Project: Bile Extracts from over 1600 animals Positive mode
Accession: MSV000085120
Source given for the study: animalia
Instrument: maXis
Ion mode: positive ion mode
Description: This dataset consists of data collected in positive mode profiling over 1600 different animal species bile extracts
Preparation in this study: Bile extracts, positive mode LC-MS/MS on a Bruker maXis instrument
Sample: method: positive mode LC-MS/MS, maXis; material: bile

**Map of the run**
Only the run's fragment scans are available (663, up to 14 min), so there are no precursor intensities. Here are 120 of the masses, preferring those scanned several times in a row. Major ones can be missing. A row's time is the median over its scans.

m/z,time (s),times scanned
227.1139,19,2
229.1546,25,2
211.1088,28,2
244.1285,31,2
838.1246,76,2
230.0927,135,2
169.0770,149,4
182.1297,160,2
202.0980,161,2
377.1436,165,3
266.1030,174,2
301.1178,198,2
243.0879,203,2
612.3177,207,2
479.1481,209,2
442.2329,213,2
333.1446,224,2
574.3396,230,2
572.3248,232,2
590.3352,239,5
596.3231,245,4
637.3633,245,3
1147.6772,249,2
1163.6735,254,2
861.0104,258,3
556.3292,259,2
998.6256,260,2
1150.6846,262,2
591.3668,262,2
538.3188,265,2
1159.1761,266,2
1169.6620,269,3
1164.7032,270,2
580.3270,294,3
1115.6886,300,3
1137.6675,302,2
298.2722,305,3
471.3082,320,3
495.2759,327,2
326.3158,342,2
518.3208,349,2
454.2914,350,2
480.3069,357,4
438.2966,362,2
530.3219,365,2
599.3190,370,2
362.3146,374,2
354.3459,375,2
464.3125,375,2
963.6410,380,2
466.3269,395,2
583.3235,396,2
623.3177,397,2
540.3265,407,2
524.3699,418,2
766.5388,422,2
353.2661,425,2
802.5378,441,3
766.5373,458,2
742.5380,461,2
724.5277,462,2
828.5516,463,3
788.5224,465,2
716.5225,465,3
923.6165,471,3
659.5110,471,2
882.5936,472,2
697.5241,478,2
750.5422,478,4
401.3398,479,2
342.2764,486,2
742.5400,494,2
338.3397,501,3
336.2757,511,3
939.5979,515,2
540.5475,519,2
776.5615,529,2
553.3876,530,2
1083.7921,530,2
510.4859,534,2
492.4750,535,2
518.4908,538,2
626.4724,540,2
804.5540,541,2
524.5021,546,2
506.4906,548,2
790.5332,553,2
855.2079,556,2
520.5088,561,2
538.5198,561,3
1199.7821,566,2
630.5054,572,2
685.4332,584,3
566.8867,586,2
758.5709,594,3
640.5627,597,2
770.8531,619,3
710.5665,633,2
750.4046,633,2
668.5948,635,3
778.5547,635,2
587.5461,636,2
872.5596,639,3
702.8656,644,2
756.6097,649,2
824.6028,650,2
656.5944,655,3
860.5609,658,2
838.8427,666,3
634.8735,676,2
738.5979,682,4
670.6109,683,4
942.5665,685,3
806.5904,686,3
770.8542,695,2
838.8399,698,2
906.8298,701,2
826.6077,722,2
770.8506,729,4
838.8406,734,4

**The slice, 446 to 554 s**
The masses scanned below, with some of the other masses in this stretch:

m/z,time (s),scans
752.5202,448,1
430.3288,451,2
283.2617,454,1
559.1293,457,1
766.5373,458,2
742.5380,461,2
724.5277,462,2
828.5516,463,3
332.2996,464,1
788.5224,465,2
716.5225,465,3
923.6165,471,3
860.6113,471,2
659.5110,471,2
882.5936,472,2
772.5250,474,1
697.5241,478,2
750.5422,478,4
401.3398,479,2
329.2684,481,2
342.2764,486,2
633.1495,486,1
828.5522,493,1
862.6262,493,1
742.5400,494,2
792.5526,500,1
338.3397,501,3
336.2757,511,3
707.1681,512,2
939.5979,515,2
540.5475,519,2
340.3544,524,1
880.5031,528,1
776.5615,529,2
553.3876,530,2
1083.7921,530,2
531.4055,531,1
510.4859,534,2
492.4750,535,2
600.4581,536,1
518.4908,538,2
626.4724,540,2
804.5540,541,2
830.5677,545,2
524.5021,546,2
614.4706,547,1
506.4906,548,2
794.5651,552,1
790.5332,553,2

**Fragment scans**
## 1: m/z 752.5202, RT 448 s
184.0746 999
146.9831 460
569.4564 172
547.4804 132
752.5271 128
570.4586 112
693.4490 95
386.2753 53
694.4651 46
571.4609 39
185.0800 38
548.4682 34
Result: Tentative composition C42H75NO8P+. Estimated probability 0.50.
Annotated peaks:
  752.5271 C42H75NO8P+ precursor
  693.4490 C39H66O8P+ loss of C3H9N
  146.9831 C4H4O4P+

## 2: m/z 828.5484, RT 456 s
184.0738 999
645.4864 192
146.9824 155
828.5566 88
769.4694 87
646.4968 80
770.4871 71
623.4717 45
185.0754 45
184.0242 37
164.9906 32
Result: Tentative composition C48H79NO8P+. Estimated probability 0.50. Class: Glycerophospholipids.
Annotated peaks:
  828.5566 C48H79NO8P+ precursor
  623.4717 C40H63O5+
  184.0738 C5H15NO4P+

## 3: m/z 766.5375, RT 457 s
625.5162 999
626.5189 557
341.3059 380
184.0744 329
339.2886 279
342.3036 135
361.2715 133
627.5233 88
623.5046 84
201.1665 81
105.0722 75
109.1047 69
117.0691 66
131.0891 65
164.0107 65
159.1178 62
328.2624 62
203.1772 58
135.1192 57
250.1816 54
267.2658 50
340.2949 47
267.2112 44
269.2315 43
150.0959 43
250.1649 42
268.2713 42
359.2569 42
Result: The ion is C43H77NO8P+. Estimated probability 0.99. Class: Glycerophospholipids.
Annotated peaks:
  361.2715 C23H37O3+
  359.2569 C23H35O3+
  342.3036 C20H40NO3+
  341.3059 C21H41O3+
  339.2886 C21H39O3+
  328.2624 C22H34NO+
  250.1816 C15H24NO2+
  250.1649 C11H24NO5+
  164.0107 C4H7NO4P+
  159.1178 C12H15+
  117.0691 C9H9+

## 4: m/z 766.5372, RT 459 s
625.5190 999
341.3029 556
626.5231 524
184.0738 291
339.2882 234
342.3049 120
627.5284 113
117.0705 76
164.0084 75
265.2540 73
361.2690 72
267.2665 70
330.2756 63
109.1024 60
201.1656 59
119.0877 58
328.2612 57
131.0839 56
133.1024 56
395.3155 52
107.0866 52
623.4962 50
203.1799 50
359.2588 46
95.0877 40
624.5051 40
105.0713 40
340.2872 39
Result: The ion is C43H77NO8P+. Estimated probability 0.96. Class: Glycerophospholipids.
Annotated peaks:
  626.5231 C37H73NO4P+ loss of C6H4O4
  625.5190 C41H69O4+ loss of C2H8NO4P
  395.3155 C24H43O4+
  359.2588 C23H35O3+
  341.3029 C21H41O3+
  339.2882 C21H39O3+
  267.2665 C18H35O+
  265.2540 C18H33O+
  203.1799 C15H23+
  201.1656 C15H21+
  184.0738 C5H15NO4P+
  133.1024 C10H13+
  117.0705 C9H9+
  109.1024 C8H13+
  107.0866 C8H11+
  105.0713 C8H9+

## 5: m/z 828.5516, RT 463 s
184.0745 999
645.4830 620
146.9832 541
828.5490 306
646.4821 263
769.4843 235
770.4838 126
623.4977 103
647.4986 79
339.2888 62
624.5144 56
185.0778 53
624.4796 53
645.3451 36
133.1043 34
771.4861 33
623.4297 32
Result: Tentative composition C46H80NNaO8P+. Estimated probability 0.89. Class: Glycerophospholipids.
Annotated peaks:
  828.5490 C46H80NNaO8P+ precursor
  769.4843 C43H71NaO8P+ loss of C3H9N

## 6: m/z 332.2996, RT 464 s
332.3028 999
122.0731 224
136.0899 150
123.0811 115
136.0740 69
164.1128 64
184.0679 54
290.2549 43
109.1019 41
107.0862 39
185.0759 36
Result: Losses from the precursor: C3H6 to 290.2549. Small ions: 109.1019 C8H13+, 107.0862 C8H11+.

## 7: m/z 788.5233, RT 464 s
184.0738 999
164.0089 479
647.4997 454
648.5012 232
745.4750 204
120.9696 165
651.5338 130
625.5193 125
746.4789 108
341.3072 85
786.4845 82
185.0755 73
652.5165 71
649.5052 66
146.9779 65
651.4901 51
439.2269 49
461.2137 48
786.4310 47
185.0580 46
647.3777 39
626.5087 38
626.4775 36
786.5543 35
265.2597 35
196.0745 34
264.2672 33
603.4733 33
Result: Tentative composition C43H76NNaO8P+. Estimated probability 0.59.
Annotated peaks:
  746.4789 C40H70NNaO8P+ loss of C3H6
  745.4750 C41H71NaO8P+ loss of C2H5N
  651.5338 C41H72NaO4+ loss of C2H4NO4P
  439.2269 C23H36O6P+
  341.3072 C21H41O3+
  164.0089 C2H8NNaO4P+
  120.9696 C2H2O4P+

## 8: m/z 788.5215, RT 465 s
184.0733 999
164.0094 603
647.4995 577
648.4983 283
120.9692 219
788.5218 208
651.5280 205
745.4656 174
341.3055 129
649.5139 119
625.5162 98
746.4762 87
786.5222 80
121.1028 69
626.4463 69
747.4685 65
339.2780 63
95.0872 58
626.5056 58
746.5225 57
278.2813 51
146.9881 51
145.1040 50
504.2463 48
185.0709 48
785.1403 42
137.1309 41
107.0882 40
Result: Tentative composition C45H75NO8P+. Estimated probability 0.70. Class: Glycerophospholipids.
Annotated peaks:
  788.5218 C45H75NO8P+ precursor
  746.4762 C42H69NO8P+ loss of C3H6
  341.3055 C21H41O3+
  184.0733 C5H15NO4P+
  121.1028 C9H13+
  120.9692 C2H2O4P+

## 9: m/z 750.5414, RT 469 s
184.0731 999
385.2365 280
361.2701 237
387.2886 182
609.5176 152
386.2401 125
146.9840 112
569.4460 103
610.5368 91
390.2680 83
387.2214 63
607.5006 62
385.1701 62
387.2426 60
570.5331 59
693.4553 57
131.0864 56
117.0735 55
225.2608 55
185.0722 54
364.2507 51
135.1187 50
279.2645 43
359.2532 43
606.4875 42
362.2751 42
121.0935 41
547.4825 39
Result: Tentative composition C43H77NO7P+. Estimated probability 0.76. Class: Glycerophospholipids.
Annotated peaks:
  387.2886 C25H39O3+
  364.2507 C21H34NO4+
  184.0731 C5H15NO4P+
  146.9840 C4H4O4P+
  131.0864 C10H11+

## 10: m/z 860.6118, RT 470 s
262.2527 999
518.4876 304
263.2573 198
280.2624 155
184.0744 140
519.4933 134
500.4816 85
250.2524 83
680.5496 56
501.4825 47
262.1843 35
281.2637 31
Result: A weak lead: Hex2Cer 34:2;O2, C46H85NO13, [M+H]+. Estimated probability 0.75.
Annotated peaks:
  680.5496 C40H74NO7+ loss of C6H12O6
  500.4816 C34H62NO+
  280.2624 C18H34NO+
  262.2527 C18H32N+
  250.2524 C17H32N+

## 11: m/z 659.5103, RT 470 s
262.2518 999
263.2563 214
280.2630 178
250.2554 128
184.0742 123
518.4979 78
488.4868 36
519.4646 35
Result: The ion is C36H72N2O6P+. Estimated probability 0.99. Class: Organic phosphoric acids and derivatives.
Annotated peaks:
  280.2630 C18H34NO+
  262.2518 C18H32N+
  250.2554 C17H32N+
  184.0742 C5H15NO4P+

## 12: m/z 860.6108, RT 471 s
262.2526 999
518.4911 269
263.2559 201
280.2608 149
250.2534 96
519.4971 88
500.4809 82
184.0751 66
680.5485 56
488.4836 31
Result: A weak lead: Hex2Cer 34:2;O2, C46H85NO13, [M+H]+. Estimated probability 0.75.
Annotated peaks:
  680.5485 C40H74NO7+ loss of C6H12O6
  518.4911 C34H64NO2+
  262.2526 C18H32N+
  250.2534 C17H32N+
  184.0751 C12H10NO+

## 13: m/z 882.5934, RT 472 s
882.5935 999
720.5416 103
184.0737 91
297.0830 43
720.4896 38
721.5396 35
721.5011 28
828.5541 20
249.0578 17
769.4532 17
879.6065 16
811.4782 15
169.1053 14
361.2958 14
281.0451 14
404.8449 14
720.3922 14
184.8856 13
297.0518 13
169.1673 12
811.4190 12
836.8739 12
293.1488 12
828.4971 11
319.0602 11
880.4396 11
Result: Elutes with scan 10, and together they fit one molecule, C46H85NO13, as [M+H]+ there and [M+Na]+ here. Without that clue: Lipid: PC 44:10 (C52H84NO8P, [M+H]+).
Annotated peaks:
  882.5935 C52H85NO8P+ precursor
  828.5541 C48H79NO8P+ loss of C4H6
  361.2958 C20H41O5+
  297.0518 C13H14O6P+
  281.0451 C16H9O5+
  184.0737 C5H15NO4P+

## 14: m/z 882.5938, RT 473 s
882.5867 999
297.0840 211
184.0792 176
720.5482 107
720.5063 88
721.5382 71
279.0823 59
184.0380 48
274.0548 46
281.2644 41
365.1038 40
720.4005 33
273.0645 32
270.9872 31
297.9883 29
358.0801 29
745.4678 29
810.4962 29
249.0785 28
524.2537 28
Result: Appears at about the same time as scan 10, and the two masses fit one molecule, C46H85NO13, as [M+H]+ there and [M+Na]+ here. A weak lead: Hex2Cer 34:2;O2, C46H85NO13, [M+Na]+. Another ion of the same compound would help confirm this. Estimated probability 0.63.
Annotated peaks:
  882.5867 C46H85NNaO13+ precursor
  810.4962 C41H73NNaO13+ loss of C5H12
  720.5482 C42H74NO8+
  720.5063 C39H71NNaO9+ loss of C7H14O4
  358.0801 C14H16NO10+
  297.0840 C10H17O10+

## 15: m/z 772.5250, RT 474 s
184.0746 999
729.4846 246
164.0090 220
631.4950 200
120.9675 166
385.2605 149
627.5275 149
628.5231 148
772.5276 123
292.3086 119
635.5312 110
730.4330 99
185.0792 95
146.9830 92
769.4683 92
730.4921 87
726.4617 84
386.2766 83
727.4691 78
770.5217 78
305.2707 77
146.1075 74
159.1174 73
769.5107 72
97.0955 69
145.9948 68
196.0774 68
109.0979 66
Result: The ion is C43H76NNaO7P+. Estimated probability 0.90. Class: Glycerophospholipids. Another ion of the same compound would help confirm this.
Annotated peaks:
  729.4846 C41H71NaO7P+ loss of C2H5N
  727.4691 C41H69NaO7P+ loss of C2H7N
  386.2766 C19H42NNaO3P+
  305.2707 C17H37O4+
  196.0774 C13H10NO+
  164.0090 C2H8NNaO4P+
  159.1174 C12H15+
  120.9675 C2H2O4P+

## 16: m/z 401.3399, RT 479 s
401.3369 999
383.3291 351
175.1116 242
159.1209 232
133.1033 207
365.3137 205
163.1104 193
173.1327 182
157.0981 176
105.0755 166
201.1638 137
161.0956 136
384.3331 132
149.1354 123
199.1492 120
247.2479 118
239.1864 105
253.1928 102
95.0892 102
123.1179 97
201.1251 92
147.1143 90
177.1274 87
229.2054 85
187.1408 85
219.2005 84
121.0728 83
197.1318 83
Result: Losses from the precursor: H2O to 383.3291. Small ions: 123.1179 C9H15+.

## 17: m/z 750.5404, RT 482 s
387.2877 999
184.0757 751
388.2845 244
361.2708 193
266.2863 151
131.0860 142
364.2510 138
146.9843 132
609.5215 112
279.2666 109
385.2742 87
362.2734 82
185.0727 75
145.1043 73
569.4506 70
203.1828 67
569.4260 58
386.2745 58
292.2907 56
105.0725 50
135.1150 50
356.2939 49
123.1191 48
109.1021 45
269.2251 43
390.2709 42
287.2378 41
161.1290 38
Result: The ion is C43H77NO7P+. Estimated probability 0.99. Class: Glycerophospholipids.
Annotated peaks:
  388.2845 C24H38NO3+
  387.2877 C25H39O3+
  364.2510 C21H34NO4+
  356.2939 C24H38NO+
  287.2378 C20H31O+
  279.2666 C19H35O+
  269.2251 C20H29+
  266.2863 C18H36N+
  184.0757 C12H10NO+
  146.9843 C4H4O4P+
  131.0860 C10H11+
  109.1021 C8H13+

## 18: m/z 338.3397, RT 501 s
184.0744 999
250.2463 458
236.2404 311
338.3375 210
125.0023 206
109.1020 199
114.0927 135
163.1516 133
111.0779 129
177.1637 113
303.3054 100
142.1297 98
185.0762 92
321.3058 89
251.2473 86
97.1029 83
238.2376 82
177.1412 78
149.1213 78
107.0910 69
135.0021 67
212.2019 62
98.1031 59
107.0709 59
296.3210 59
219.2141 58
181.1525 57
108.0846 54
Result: Small ions: 114.0927 C6H12NO+, 109.1020 C8H13+, 107.0709 C4H11O3+.

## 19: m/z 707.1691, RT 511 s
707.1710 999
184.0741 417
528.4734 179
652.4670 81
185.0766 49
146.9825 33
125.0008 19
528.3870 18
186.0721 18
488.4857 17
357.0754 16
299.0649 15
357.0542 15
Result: Likely siloxane background ion. This scan alone may not settle the call. Estimated probability 0.93.

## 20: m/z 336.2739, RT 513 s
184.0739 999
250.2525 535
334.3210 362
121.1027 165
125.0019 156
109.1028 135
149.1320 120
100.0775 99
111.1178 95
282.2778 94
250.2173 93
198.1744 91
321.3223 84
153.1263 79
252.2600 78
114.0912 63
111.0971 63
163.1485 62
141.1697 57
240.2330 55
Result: Small ions: 163.1485 C12H19+, 121.1027 C9H13+, 111.1178 C8H15+, 109.1028 C8H13+.

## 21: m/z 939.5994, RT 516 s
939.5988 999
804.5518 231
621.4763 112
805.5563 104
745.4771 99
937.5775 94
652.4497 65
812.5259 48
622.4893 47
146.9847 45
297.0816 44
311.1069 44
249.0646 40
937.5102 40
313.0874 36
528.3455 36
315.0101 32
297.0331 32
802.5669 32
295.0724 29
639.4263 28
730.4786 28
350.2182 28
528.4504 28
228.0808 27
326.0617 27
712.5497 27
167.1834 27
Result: A weak lead: PI 42:6, C51H87O13P, [M+H]+. This scan alone may not settle the call. Estimated probability 0.66.
Annotated peaks:
  939.5988 C51H88O13P+ precursor
  315.0101 C8H12O11P+
  313.0874 C21H13O3+
  295.0724 C14H16O5P+
  146.9847 C4H4O4P+

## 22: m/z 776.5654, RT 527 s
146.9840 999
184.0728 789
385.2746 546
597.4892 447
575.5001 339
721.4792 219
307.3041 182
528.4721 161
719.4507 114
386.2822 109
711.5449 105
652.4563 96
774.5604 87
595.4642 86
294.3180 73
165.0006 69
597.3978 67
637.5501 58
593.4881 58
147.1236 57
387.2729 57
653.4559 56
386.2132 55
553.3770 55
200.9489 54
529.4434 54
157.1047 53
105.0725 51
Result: The ion is C45H79NO7P+. Estimated probability 0.94. Class: Glycerophospholipids.
Annotated peaks:
  653.4559 C37H66O7P+ loss of C8H13N
  597.3978 C33H58O7P+ loss of C12H21N
  294.3180 C20H40N+
  184.0728 C5H15NO4P+
  146.9840 C4H4O4P+

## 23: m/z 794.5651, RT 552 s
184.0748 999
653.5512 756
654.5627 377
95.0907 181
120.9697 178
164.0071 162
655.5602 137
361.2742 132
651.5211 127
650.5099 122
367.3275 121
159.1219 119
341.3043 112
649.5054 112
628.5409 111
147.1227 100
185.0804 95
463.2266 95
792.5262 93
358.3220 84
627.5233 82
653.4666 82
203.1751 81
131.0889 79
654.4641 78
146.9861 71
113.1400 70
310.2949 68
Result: The ion is C45H81NO8P+. Estimated probability 0.98. Class: Glycerophospholipids.
Annotated peaks:
  653.5512 C43H73O4+ loss of C2H8NO4P
  361.2742 C23H37O3+
  341.3043 C21H41O3+
  120.9697 C2H2O4P+

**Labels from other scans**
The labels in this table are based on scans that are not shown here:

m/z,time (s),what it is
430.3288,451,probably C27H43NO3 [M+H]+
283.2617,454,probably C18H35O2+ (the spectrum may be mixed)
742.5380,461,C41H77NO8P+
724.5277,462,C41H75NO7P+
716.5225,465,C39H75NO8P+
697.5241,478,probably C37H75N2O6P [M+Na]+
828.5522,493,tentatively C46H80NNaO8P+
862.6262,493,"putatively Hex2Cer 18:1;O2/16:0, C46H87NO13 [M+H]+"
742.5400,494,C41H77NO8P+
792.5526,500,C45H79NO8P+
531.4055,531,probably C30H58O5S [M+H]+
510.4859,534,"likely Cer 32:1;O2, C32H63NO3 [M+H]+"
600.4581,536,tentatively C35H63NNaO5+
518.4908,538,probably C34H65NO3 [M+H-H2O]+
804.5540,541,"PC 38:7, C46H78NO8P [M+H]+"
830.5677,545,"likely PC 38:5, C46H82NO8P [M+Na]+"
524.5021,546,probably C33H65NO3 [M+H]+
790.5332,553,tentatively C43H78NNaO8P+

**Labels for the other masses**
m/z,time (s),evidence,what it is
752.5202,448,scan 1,tentatively C42H75NO8P+
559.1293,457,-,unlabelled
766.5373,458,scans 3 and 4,C43H77NO8P+
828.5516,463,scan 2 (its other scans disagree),tentatively C48H79NO8P+
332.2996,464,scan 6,unlabelled
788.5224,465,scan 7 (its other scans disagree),tentatively C43H76NNaO8P+
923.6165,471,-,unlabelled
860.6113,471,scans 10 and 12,"tentatively Hex2Cer 34:2;O2, C46H85NO13 [M+H]+"
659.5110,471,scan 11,C36H72N2O6P+
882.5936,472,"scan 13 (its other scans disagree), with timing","PC 44:10, C52H84NO8P [M+H]+, though it may just be [M+Na]+ of the molecule that gives 860.6113 (tentatively Hex2Cer 34:2;O2)"
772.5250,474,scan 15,probably C43H76NNaO7P+
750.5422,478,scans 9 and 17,tentatively C43H77NO7P+
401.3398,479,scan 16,unlabelled
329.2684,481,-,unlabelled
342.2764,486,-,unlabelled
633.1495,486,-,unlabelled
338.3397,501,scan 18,unlabelled
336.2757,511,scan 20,unlabelled
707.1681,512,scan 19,probably a siloxane background ion
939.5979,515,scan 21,"tentatively PI 42:6, C51H87O13P [M+H]+"
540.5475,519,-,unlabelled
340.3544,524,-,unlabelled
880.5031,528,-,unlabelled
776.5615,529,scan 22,C45H79NO7P+
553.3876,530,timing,probably [M+Na]+ of the molecule that gives 531.4055 (C30H58O5S)
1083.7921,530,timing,probably [2M+Na]+ of the molecule that gives 531.4055 (C30H58O5S)
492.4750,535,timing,probably [M+H-H2O]+ of the molecule that gives 510.4859 (likely Cer 32:1;O2)
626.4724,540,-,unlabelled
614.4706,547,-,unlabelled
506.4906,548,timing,probably [M+H-H2O]+ of the molecule that gives 524.5021 (C33H65NO3)
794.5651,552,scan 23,C45H81NO8P+

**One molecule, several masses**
- At 531 s, 3 masses probably come from one molecule, C30H58O5S: 531.4055 [M+H]+, 553.3876 [M+Na]+ and 1083.7921 [2M+Na]+.
- At 534 s, 2 masses probably come from one molecule, likely Cer 32:1;O2 (C32H63NO3): 510.4859 [M+H]+ and 492.4750 [M+H-H2O]+.
- At 546 s, 2 masses probably come from one molecule, C33H65NO3: 524.5021 [M+H]+ and 506.4906 [M+H-H2O]+.